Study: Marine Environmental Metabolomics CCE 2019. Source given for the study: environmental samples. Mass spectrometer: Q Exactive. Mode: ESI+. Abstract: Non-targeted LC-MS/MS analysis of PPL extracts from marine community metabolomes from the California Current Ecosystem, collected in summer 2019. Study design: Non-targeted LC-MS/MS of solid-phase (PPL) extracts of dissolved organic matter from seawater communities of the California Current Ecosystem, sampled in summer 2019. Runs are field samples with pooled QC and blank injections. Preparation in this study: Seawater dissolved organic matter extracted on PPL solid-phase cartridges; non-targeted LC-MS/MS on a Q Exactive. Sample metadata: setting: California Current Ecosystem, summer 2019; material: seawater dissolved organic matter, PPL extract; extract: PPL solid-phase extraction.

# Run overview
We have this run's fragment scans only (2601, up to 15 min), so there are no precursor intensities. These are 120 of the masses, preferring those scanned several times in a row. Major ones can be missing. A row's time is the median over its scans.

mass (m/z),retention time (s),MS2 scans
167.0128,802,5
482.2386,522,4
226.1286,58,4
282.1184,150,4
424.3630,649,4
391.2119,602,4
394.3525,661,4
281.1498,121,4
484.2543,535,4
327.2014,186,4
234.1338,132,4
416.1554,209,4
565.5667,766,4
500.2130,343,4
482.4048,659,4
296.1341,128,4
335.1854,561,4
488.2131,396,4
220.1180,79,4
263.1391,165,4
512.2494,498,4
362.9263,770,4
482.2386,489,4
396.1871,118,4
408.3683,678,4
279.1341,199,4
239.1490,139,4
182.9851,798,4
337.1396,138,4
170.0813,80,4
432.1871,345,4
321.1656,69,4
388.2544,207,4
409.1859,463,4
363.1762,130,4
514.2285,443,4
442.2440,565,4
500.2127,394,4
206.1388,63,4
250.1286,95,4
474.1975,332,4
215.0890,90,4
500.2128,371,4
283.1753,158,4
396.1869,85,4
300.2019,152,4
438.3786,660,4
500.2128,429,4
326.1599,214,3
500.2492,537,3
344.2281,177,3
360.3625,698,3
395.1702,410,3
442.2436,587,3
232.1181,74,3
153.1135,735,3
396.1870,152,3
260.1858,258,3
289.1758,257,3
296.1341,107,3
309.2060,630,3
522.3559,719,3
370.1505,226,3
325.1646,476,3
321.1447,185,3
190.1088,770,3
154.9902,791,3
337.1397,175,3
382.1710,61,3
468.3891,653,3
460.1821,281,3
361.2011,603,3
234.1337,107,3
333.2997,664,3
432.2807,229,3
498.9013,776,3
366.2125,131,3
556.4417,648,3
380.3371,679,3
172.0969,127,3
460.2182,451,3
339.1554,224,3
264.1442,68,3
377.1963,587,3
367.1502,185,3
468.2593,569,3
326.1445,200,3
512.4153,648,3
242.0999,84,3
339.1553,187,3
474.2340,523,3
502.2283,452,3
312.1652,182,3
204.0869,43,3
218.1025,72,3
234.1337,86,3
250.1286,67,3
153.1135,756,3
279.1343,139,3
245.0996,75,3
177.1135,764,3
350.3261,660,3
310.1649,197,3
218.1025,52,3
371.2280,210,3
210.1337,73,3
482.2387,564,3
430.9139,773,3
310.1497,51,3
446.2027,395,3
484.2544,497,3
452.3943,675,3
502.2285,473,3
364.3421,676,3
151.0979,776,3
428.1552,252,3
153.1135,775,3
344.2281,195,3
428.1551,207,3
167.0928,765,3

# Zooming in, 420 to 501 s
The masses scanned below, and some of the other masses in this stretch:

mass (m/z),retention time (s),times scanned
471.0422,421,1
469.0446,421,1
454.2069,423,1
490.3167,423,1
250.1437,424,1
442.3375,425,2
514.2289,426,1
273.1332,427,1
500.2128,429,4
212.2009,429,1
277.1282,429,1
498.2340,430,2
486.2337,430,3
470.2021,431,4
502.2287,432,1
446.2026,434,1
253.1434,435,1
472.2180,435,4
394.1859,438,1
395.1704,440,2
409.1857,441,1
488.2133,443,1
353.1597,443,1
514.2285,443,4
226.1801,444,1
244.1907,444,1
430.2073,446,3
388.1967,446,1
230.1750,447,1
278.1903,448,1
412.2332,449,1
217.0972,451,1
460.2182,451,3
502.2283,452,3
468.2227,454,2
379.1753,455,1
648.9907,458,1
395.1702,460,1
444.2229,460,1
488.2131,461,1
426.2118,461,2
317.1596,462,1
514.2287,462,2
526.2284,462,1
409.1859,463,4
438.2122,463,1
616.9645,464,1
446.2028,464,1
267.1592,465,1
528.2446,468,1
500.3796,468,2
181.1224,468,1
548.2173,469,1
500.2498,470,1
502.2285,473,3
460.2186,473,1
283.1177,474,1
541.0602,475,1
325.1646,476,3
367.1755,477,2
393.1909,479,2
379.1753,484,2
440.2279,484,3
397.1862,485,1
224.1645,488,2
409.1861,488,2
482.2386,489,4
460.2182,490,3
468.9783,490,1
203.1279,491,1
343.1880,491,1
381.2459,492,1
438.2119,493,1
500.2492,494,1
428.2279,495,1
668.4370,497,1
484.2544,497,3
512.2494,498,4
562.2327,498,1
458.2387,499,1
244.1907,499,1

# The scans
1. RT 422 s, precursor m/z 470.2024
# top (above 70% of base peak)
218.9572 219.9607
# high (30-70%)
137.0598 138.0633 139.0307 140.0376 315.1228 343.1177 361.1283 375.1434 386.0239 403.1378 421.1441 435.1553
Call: The ion is C22H32NO10+.

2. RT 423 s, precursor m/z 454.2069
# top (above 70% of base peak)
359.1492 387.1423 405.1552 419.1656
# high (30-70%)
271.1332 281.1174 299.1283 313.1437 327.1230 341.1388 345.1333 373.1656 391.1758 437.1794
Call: Likely formula C22H28O9 ([M+NH4]+, ion C22H32NO9+).
Peak assignments: 271.1332 = C17H19O3+; 313.1437 = C19H21O4+; 327.1230 = C19H19O5+; 341.1388 = C20H21O5+; 345.1333 = C19H21O6+; 359.1492 = C20H23O6+; 373.1656 = C21H25O6+; 391.1758 = C21H27O7+ (loss of CH5NO2); 405.1552 = C21H25O8+

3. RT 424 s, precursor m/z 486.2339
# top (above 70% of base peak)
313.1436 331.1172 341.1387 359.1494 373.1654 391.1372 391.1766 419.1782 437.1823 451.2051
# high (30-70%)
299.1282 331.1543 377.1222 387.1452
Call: The ion is C23H36NO10+. Some main peaks are unassigned, so the spectrum may be mixed.

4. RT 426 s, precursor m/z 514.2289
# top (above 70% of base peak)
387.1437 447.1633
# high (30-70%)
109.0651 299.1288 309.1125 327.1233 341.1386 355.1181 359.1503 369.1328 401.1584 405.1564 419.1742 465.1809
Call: Likely formula C24H32O11 ([M+NH4]+, ion C24H36NO11+).

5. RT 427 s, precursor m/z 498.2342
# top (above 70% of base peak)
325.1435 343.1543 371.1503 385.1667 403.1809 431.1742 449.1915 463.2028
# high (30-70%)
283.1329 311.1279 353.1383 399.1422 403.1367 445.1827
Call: Ion formula probably C24H36NO10+.

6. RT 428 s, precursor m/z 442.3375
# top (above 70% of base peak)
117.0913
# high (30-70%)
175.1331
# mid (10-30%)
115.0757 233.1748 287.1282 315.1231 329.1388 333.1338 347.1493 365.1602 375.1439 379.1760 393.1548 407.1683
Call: Likely PPG (7), CC(O)COC(C)COC(C)COC(C)COC(C)COC(C)COC(C)CO or a close isomer (C21H44O8, [M+NH4]+). Some main peaks are unassigned, so the spectrum may be mixed.

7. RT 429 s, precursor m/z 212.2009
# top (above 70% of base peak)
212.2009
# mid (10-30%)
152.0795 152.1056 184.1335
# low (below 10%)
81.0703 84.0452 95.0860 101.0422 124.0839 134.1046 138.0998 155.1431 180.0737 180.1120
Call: Ion formula probably C13H26NO+.

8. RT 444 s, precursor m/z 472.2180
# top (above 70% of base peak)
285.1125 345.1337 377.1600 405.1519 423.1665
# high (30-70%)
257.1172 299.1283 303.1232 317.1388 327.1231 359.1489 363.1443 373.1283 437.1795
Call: Likely formula C22H30O10 ([M+NH4]+, ion C22H34NO10+).
Peak assignments: 257.1172 = C16H17O3+; 327.1231 = C19H19O5+; 345.1337 = C19H21O6+; 359.1489 = C20H23O6+; 363.1443 = C19H23O7+; 373.1283 = C20H21O7+; 377.1600 = C20H25O7+; 423.1665 = C21H27O9+

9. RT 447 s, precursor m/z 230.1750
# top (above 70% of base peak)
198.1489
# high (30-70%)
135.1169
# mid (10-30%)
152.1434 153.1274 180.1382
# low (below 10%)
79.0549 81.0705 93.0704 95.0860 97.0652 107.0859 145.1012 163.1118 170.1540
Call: Likely formula C12H23NO3 ([M+H]+, ion C12H24NO3+).
Peak assignments: 81.0705 = C6H9+; 93.0704 = C7H9+; 95.0860 = C7H11+; 97.0652 = C6H9O+; 107.0859 = C8H11+; 135.1169 = C10H15+; 152.1434 = C10H18N+ (loss of C2H6O3); 153.1274 = C10H17O+ (loss of C2H7NO2); 163.1118 = C11H15O+; 170.1540 = C10H20NO+ (loss of C2H4O2); 180.1382 = C11H18NO+; 198.1489 = C11H20NO2+ (loss of CH4O)

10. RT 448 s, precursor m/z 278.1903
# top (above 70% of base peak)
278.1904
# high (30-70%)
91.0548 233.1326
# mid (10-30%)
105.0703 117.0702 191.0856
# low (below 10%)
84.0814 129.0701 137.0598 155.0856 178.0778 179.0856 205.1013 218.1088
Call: Level 2: Amitriptyline | C20H23N | [M+H]+ | CN(C)CCC=C1c2ccccc2CCc2ccccc21 Isomers are not excluded.
Peak assignments: 84.0814 = C5H10N+; 91.0548 = C7H7+ benzyl/tropylium; 105.0703 = C8H9+; 117.0702 = C9H9+; 129.0701 = C10H9+; 155.0856 = C12H11+; 179.0856 = C14H11+ (loss of C6H13N); 191.0856 = C15H11+ (loss of C5H13N); 205.1013 = C16H13+ (*C=C1c2ccccc2CCc2ccccc21); 218.1088 = C17H14+•; 233.1326 = C18H17+ (loss of C2H7N); 278.1904 = C20H24N+ precursor

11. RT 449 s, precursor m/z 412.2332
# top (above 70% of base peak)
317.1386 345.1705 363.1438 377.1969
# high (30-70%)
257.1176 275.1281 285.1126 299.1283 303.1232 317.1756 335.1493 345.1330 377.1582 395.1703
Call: Likely formula C21H30O7 ([M+NH4]+, ion C21H34NO7+).
Peak assignments: 299.1283 = C18H19O4+; 317.1386 = C18H21O5+; 317.1756 = C19H25O4+; 335.1493 = C18H23O6+; 345.1705 = C20H25O5+; 377.1969 = C21H29O6+ (loss of H2O + NH3)

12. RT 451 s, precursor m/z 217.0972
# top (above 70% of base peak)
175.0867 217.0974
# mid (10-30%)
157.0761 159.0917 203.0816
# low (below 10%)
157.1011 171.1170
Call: Likely formula C12H12N2O2 ([M+H]+, ion C12H13N2O2+). Likely class: Diazanaphthalenes.
Peak assignments: 157.0761 = C10H9N2+ (loss of C2H4O2); 159.0917 = C10H11N2+ (loss of C2H2O2); 175.0867 = C10H11N2O+ (loss of C2H2O); 203.0816 = C11H11N2O2+ (loss of CH2); 217.0974 = C12H13N2O2+ precursor

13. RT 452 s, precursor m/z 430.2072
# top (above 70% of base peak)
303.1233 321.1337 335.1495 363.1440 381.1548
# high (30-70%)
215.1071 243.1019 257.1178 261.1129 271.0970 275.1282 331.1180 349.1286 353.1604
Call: Likely formula C20H28O9 ([M+NH4]+, ion C20H32NO9+).
Peak assignments: 215.1071 = C14H15O2+; 303.1233 = C17H19O5+; 321.1337 = C17H21O6+; 331.1180 = C18H19O6+; 335.1495 = C18H23O6+; 349.1286 = C18H21O7+; 353.1604 = C18H25O7+ (loss of C2H7NO2); 363.1440 = C19H23O7+; 381.1548 = C19H25O8+

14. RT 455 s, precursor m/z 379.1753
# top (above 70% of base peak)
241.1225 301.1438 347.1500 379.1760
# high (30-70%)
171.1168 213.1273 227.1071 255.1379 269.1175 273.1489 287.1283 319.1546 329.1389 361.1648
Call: The ion is C20H27O7+.
Peak assignments: 171.1168 = C13H15+; 213.1273 = C15H17O+; 227.1071 = C15H15O2+; 241.1225 = C16H17O2+; 255.1379 = C17H19O2+; 269.1175 = C17H17O3+; 273.1489 = C17H21O3+; 287.1283 = C17H19O4+ (loss of C3H8O3); 301.1438 = C18H21O4+ (loss of C2H6O3); 319.1546 = C18H23O5+ (loss of C2H4O2); 329.1389 = C19H21O5+; 347.1500 = C19H23O6+ (loss of CH4O); 361.1648 = C20H25O6+ (loss of H2O); 379.1760 = C20H27O7+ precursor

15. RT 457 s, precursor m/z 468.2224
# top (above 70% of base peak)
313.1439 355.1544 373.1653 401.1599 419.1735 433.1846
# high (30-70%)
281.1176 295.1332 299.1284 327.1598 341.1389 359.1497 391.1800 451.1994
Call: Likely formula C23H30O9 ([M+NH4]+, ion C23H34NO9+).
Peak assignments: 327.1598 = C20H23O4+; 341.1389 = C20H21O5+; 355.1544 = C21H23O5+; 359.1497 = C20H23O6+; 373.1653 = C21H25O6+; 401.1599 = C22H25O7+

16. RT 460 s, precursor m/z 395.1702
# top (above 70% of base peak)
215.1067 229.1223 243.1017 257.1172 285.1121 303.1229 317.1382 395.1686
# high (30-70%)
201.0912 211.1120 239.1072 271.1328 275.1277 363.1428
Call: The ion is C20H27O8+.
Peak assignments: 201.0912 = C13H13O2+; 211.1120 = C15H15O+; 215.1067 = C14H15O2+; 229.1223 = C15H17O2+; 243.1017 = C15H15O3+; 257.1172 = C16H17O3+; 271.1328 = C17H19O3+; 275.1277 = C16H19O4+; 285.1121 = C17H17O4+; 303.1229 = C17H19O5+ (loss of C3H8O3); 317.1382 = C18H21O5+ (loss of C2H6O3); 395.1686 = C20H27O8+ precursor

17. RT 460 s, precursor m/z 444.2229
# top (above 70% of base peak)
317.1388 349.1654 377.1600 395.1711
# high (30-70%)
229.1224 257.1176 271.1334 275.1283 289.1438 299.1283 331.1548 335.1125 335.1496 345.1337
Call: Likely formula C21H30O9 ([M+NH4]+, ion C21H34NO9+).
Peak assignments: 229.1224 = C15H17O2+; 299.1283 = C18H19O4+; 317.1388 = C18H21O5+; 331.1548 = C19H23O5+; 335.1496 = C18H23O6+; 345.1337 = C19H21O6+; 349.1654 = C19H25O6+; 377.1600 = C20H25O7+; 395.1711 = C20H27O8+

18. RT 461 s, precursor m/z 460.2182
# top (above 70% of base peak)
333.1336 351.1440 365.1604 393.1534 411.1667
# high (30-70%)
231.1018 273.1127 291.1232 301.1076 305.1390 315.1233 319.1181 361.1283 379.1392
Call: Likely formula C21H30O10 ([M+NH4]+, ion C21H34NO10+).
Peak assignments: 231.1018 = C14H15O3+; 315.1233 = C18H19O5+; 333.1336 = C18H21O6+; 351.1440 = C18H23O7+; 361.1283 = C19H21O7+; 365.1604 = C19H25O7+; 379.1392 = C19H23O8+; 411.1667 = C20H27O9+

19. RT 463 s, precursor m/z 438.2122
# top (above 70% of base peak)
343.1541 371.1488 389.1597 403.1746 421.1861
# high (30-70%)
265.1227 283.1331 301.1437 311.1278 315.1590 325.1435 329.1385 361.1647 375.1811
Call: The ion is C22H32NO8+.
Peak assignments: 301.1437 = C18H21O4+; 311.1278 = C19H19O4+; 315.1590 = C19H23O4+; 325.1435 = C20H21O4+; 329.1385 = C19H21O5+; 343.1541 = C20H23O5+; 361.1647 = C20H25O6+ (loss of C2H7NO2); 371.1488 = C21H23O6+; 375.1811 = C21H27O6+ (loss of CH5NO2); 389.1597 = C21H25O7+; 403.1746 = C22H27O7+ (loss of H2O + NH3); 421.1861 = C22H29O8+ (loss of NH3)

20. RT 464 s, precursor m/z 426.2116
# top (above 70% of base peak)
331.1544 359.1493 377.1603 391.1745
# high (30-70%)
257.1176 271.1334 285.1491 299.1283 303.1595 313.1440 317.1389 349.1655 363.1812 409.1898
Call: Likely formula C21H28O8 ([M+NH4]+, ion C21H32NO8+).
Peak assignments: 285.1491 = C18H21O3+; 299.1283 = C18H19O4+; 303.1595 = C18H23O4+; 313.1440 = C19H21O4+; 317.1389 = C18H21O5+; 331.1544 = C19H23O5+; 349.1655 = C19H25O6+ (loss of C2H7NO2); 359.1493 = C20H23O6+; 363.1812 = C20H27O6+ (loss of CH5NO2); 377.1603 = C20H25O7+; 391.1745 = C21H27O7+ (loss of H2O + NH3)

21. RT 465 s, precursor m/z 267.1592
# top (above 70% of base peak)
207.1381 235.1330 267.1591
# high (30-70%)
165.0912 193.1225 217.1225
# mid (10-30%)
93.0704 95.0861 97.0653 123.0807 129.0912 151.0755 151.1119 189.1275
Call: The ion is C15H23O4+.
Peak assignments: 93.0704 = C7H9+; 95.0861 = C7H11+; 97.0653 = C6H9O+; 123.0807 = C8H11O+; 129.0912 = C7H13O2+; 151.0755 = C9H11O2+; 151.1119 = C10H15O+; 165.0912 = C10H13O2+; 189.1275 = C13H17O+ (loss of C2H6O3); 193.1225 = C12H17O2+ (loss of C3H6O2); 207.1381 = C13H19O2+ (loss of C2H4O2); 217.1225 = C14H17O2+; 235.1330 = C14H19O3+ (loss of CH4O); 267.1591 = C15H23O4+ precursor

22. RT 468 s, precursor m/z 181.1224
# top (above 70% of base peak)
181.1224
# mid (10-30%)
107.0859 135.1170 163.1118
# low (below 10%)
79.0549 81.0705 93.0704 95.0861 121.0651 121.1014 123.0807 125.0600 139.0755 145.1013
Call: Neutral formula C11H16O2 ([M+H]+); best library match Dihydroactinidiolide, SMILES O=C1C=C2C(C)(C)CCCC2(C)O1. No standard was run, so an isomer is possible.
Peak assignments: 79.0549 = C6H7+; 81.0705 = C6H9+; 93.0704 = C7H9+ (loss of C4H8O2); 95.0861 = C7H11+ (loss of C4H6O2); 107.0859 = C8H11+ (loss of C3H6O2); 121.0651 = C8H9O+ (loss of C3H8O); 121.1014 = C9H13+ (loss of C2H4O2); 123.0807 = C8H11O+ (loss of C3H6O); 125.0600 = C7H9O2+ (loss of C4H8); 135.1170 = C10H15+ (loss of CH2O2); 139.0755 = C8H11O2+ (loss of C3H6); 145.1013 = C11H13+ (loss of 2 H2O); 163.1118 = C11H15O+ (loss of H2O); 181.1224 = C11H17O2+ precursor

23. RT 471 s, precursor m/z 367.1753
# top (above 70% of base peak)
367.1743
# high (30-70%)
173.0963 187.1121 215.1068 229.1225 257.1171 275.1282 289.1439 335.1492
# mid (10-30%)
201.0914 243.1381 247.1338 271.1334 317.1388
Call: The ion is C19H27O7+.
Peak assignments: 173.0963 = C12H13O+; 187.1121 = C13H15O+; 201.0914 = C13H13O2+; 215.1068 = C14H15O2+; 229.1225 = C15H17O2+; 243.1381 = C16H19O2+; 247.1338 = C15H19O3+; 257.1171 = C16H17O3+; 271.1334 = C17H19O3+; 275.1282 = C16H19O4+ (loss of C3H8O3); 289.1439 = C17H21O4+ (loss of C2H6O3); 317.1388 = C18H21O5+; 335.1492 = C18H23O6+ (loss of CH4O); 367.1743 = C19H27O7+ precursor

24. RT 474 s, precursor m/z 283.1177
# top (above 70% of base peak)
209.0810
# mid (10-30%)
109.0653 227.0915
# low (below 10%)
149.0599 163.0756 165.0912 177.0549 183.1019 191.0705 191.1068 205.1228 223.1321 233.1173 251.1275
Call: Likely formula C14H18O6 ([M+H]+, ion C14H19O6+).
Peak assignments: 109.0653 = C7H9O+; 149.0599 = C9H9O2+; 163.0756 = C10H11O2+; 165.0912 = C10H13O2+; 177.0549 = C10H9O3+; 191.0705 = C11H11O3+ (loss of C3H8O3); 191.1068 = C12H15O2+ (loss of C2H4O4); 209.0810 = C11H13O4+ (loss of C3H6O2); 227.0915 = C11H15O5+ (loss of C3H4O)

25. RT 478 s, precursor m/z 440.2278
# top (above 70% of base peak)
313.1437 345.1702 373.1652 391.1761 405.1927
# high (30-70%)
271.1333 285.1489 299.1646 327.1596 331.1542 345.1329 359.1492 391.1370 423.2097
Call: Likely formula C22H30O8 ([M+NH4]+, ion C22H34NO8+).
Peak assignments: 299.1646 = C19H23O3+; 313.1437 = C19H21O4+; 327.1596 = C20H23O4+; 331.1542 = C19H23O5+; 345.1329 = C19H21O6+; 345.1702 = C20H25O5+; 359.1492 = C20H23O6+; 373.1652 = C21H25O6+; 391.1761 = C21H27O7+; 405.1927 = C22H29O7+ (loss of H2O + NH3)

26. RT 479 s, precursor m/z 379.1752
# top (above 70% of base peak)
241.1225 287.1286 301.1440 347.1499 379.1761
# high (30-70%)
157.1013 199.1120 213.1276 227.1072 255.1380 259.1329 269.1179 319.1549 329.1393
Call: The ion is C20H27O7+.
Peak assignments: 157.1013 = C12H13+; 199.1120 = C14H15O+; 213.1276 = C15H17O+; 227.1072 = C15H15O2+; 241.1225 = C16H17O2+; 255.1380 = C17H19O2+; 259.1329 = C16H19O3+; 269.1179 = C17H17O3+; 287.1286 = C17H19O4+ (loss of C3H8O3); 301.1440 = C18H21O4+ (loss of C2H6O3); 319.1549 = C18H23O5+ (loss of C2H4O2); 329.1393 = C19H21O5+; 347.1499 = C19H23O6+ (loss of CH4O); 379.1761 = C20H27O7+ precursor

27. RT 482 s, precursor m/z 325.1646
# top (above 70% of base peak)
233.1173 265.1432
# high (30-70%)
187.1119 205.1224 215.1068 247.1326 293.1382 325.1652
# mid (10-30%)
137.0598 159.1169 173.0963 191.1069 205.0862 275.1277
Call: Likely formula C17H24O6 ([M+H]+, ion C17H25O6+).
Peak assignments: 137.0598 = C8H9O2+; 159.1169 = C12H15+; 173.0963 = C12H13O+; 187.1119 = C13H15O+; 191.1069 = C12H15O2+; 205.0862 = C12H13O3+; 205.1224 = C13H17O2+; 215.1068 = C14H15O2+; 233.1173 = C14H17O3+ (loss of C3H8O3); 247.1326 = C15H19O3+ (loss of C2H6O3); 265.1432 = C15H21O4+ (loss of C2H4O2); 275.1277 = C16H19O4+; 293.1382 = C16H21O5+ (loss of CH4O); 325.1652 = C17H25O6+ precursor

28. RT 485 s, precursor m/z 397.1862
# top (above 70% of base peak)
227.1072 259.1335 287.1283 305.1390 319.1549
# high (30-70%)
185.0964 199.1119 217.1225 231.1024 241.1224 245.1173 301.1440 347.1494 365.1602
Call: Likely formula C20H28O8 ([M+H]+, ion C20H29O8+).
Peak assignments: 185.0964 = C13H13O+; 199.1119 = C14H15O+; 217.1225 = C14H17O2+; 231.1024 = C14H15O3+; 245.1173 = C15H17O3+; 259.1335 = C16H19O3+; 287.1283 = C17H19O4+; 301.1440 = C18H21O4+; 305.1390 = C17H21O5+ (loss of C3H8O3); 319.1549 = C18H23O5+ (loss of C2H6O3); 347.1494 = C19H23O6+; 365.1602 = C19H25O7+ (loss of CH4O)

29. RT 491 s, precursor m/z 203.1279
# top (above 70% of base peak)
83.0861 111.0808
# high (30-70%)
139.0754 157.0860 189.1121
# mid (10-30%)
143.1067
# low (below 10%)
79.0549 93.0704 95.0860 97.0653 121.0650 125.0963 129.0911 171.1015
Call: Likely formula C10H18O4 ([M+H]+, ion C10H19O4+).
Ranked candidates for C10H18O4 [M+H]+: 8-ethoxy-8-oxooctanoic acid, CCOC(=O)CCCCCCC(=O)O (18%); Dimethyl suberate, COC(=O)CCCCCCC(=O)OC (13%); Sebacic acid, O=C(O)CCCCCCCCC(=O)O (9%); COC(=O)CCCCCCCC(=O)O (8%); something else (52%)
Peak assignments: 83.0861 = C6H11+; 93.0704 = C7H9+; 111.0808 = C7H11O+ (loss of C3H8O3); 121.0650 = C8H9O+; 125.0963 = C8H13O+ (loss of C2H6O3); 129.0911 = C7H13O2+ (loss of C3H6O2); 139.0754 = C8H11O2+; 143.1067 = C8H15O2+ (loss of C2H4O2); 157.0860 = C8H13O3+ (loss of C2H6O); 171.1015 = C9H15O3+ (loss of CH4O); 189.1121 = C9H17O4+ (loss of CH2)

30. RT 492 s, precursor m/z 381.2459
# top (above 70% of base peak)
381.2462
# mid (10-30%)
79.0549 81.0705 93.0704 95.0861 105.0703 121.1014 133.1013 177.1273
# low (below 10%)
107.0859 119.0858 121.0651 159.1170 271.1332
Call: Formula only (level 4): ion C22H37O3S+; adduct uncertain.
Peak assignments: 79.0549 = C6H7+; 81.0705 = C6H9+; 93.0704 = C7H9+; 95.0861 = C7H11+; 105.0703 = C8H9+; 107.0859 = C8H11+; 119.0858 = C9H11+; 121.0651 = C8H9O+; 121.1014 = C9H13+; 133.1013 = C10H13+; 159.1170 = C12H15+; 177.1273 = C12H17O+; 381.2462 = C22H37O3S+ precursor

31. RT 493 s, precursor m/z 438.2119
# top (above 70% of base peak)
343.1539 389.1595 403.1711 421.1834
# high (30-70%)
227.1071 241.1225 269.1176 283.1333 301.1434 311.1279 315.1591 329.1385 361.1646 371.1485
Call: Likely formula C22H28O8 ([M+NH4]+, ion C22H32NO8+).
Peak assignments: 227.1071 = C15H15O2+; 241.1225 = C16H17O2+; 301.1434 = C18H21O4+; 311.1279 = C19H19O4+; 315.1591 = C19H23O4+; 329.1385 = C19H21O5+; 343.1539 = C20H23O5+; 361.1646 = C20H25O6+ (loss of C2H7NO2); 371.1485 = C21H23O6+; 389.1595 = C21H25O7+

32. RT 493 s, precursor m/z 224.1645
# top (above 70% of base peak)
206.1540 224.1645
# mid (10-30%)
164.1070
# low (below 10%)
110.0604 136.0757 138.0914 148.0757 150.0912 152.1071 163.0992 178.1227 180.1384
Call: Likely formula C13H21NO2 ([M+H]+, ion C13H22NO2+).
Peak assignments: 136.0757 = C8H10NO+ (loss of C5H12O); 138.0914 = C8H12NO+ (loss of C5H10O); 152.1071 = C9H14NO+ (loss of C4H8O); 164.1070 = C10H14NO+ (loss of C3H8O); 178.1227 = C11H16NO+ (loss of C2H6O); 206.1540 = C13H20NO+ (loss of H2O); 224.1645 = C13H22NO2+ precursor

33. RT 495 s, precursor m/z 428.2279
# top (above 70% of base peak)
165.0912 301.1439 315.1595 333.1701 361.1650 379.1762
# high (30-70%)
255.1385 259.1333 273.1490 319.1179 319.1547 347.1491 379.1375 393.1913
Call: Likely formula C21H30O8 ([M+NH4]+, ion C21H34NO8+).
Peak assignments: 165.0912 = C10H13O2+; 301.1439 = C18H21O4+; 315.1595 = C19H23O4+; 319.1547 = C18H23O5+; 333.1701 = C19H25O5+; 347.1491 = C19H23O6+; 361.1650 = C20H25O6+; 379.1762 = C20H27O7+; 393.1913 = C21H29O7+ (loss of H2O + NH3)

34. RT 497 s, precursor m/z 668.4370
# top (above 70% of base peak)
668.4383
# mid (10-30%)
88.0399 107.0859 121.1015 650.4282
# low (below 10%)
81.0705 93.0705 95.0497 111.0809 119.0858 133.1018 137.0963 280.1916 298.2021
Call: The ion is C36H62NO10+.
Peak assignments: 81.0705 = C6H9+; 88.0399 = C3H6NO2+; 93.0705 = C7H9+; 95.0497 = C6H7O+; 107.0859 = C8H11+; 111.0809 = C7H11O+; 119.0858 = C9H11+; 121.1015 = C9H13+; 133.1018 = C10H13+; 137.0963 = C9H13O+; 280.1916 = C16H26NO3+; 298.2021 = C16H28NO4+; 650.4282 = C36H60NO9+ (loss of H2O); 668.4383 = C36H62NO10+ precursor

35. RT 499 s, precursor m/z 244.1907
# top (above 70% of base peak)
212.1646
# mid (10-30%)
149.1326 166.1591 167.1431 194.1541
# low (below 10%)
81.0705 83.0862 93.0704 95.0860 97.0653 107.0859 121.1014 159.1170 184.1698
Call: Likely formula C13H25NO3 ([M+H]+, ion C13H26NO3+).
Peak assignments: 81.0705 = C6H9+; 83.0862 = C6H11+; 93.0704 = C7H9+; 95.0860 = C7H11+; 97.0653 = C6H9O+; 107.0859 = C8H11+; 121.1014 = C9H13+; 149.1326 = C11H17+; 159.1170 = C12H15+; 166.1591 = C11H20N+ (loss of C2H6O3); 167.1431 = C11H19O+ (loss of C2H7NO2); 184.1698 = C11H22NO+ (loss of C2H4O2); 194.1541 = C12H20NO+; 212.1646 = C12H22NO2+ (loss of CH4O)

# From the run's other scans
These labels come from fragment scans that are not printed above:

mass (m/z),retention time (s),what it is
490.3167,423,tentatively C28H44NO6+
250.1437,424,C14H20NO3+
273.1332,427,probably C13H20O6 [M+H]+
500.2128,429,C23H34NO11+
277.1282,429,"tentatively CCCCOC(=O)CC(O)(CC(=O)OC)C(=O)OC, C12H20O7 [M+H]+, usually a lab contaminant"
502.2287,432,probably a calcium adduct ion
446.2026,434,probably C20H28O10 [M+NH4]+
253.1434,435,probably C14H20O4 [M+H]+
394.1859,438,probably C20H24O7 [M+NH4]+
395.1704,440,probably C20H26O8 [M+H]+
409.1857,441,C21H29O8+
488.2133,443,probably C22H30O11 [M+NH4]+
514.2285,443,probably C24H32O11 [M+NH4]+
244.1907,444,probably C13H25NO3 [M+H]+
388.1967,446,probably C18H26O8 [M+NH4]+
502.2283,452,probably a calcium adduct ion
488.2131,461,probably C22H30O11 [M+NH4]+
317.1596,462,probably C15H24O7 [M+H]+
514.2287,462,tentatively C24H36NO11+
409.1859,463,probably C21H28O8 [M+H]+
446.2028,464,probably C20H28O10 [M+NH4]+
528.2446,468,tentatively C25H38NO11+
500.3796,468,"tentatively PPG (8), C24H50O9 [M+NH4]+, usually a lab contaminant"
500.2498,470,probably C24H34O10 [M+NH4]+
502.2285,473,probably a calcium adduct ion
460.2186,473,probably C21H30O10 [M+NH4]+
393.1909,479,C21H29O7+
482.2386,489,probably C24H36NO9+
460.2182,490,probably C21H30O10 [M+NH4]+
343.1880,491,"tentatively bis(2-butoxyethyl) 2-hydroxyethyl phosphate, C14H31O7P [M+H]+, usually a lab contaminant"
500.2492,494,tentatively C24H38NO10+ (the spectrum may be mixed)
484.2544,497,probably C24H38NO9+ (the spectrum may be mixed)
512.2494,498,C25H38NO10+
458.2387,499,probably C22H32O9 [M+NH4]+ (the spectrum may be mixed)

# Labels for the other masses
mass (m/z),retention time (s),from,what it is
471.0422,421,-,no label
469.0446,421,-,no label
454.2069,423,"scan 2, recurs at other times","probably C22H28O9 [M+NH4]+ (perhaps background, or a peak's tail)"
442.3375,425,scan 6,"likely PPG (7) or an isomer, C21H44O8 [M+NH4]+ (the spectrum may be mixed), usually a lab contaminant"
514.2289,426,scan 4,probably C24H32O11 [M+NH4]+
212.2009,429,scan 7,tentatively C13H26NO+
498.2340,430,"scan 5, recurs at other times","tentatively C24H36NO10+ (perhaps background, or a peak's tail)"
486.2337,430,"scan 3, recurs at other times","probably C23H36NO10+ (the spectrum may be mixed) (perhaps background, or a peak's tail)"
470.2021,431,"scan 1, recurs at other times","probably C22H32NO10+ (perhaps background, or a peak's tail)"
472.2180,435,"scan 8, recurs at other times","probably C22H30O10 [M+NH4]+ (perhaps background, or a peak's tail)"
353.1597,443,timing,probably [M+H-H2O]+ of the molecule that gives 388.1967 (C18H26O8)
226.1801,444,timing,probably [M+H-H2O]+ of the molecule that gives 244.1907 (C13H25NO3)
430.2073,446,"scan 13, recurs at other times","probably C20H28O9 [M+NH4]+ (perhaps background, or a peak's tail)"
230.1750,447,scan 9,probably C12H23NO3 [M+H]+
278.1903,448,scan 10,"putatively Amitriptyline, C20H23N [M+H]+"
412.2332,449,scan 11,probably C21H30O7 [M+NH4]+
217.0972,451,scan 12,probably C12H12N2O2 [M+H]+
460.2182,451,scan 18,probably C21H30O10 [M+NH4]+
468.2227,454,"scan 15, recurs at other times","probably C23H30O9 [M+NH4]+ (perhaps background, or a peak's tail)"
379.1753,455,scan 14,C20H27O7+
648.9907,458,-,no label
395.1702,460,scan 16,C20H27O8+
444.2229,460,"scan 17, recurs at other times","probably C21H30O9 [M+NH4]+ (perhaps background, or a peak's tail)"
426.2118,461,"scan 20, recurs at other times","probably C21H28O8 [M+NH4]+ (perhaps background, or a peak's tail)"
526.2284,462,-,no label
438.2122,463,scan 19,C22H32NO8+
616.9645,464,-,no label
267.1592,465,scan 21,C15H23O4+
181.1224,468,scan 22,"putatively Dihydroactinidiolide, C11H16O2 [M+H]+"
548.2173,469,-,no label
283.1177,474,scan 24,probably C14H18O6 [M+H]+
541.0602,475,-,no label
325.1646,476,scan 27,probably C17H24O6 [M+H]+
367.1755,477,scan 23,C19H27O7+
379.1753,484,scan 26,C20H27O7+
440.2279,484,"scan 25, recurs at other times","probably C22H30O8 [M+NH4]+ (perhaps background, or a peak's tail)"
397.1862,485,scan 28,probably C20H28O8 [M+H]+
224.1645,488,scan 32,probably C13H21NO2 [M+H]+
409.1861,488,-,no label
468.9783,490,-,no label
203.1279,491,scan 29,probably C10H18O4 [M+H]+
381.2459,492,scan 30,C22H37O3S+
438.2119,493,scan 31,probably C22H28O8 [M+NH4]+
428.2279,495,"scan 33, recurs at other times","probably C21H30O8 [M+NH4]+ (perhaps background, or a peak's tail)"
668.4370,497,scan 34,C36H62NO10+
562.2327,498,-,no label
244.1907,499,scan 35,probably C13H25NO3 [M+H]+

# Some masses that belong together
- At 444 s, 2 masses probably come from one molecule, C13H25NO3: 244.1907 [M+H]+ and 226.1801 [M+H-H2O]+.
- At 446 s, 2 masses probably come from one molecule, C18H26O8: 388.1967 [M+NH4]+ and 353.1597 [M+H-H2O]+.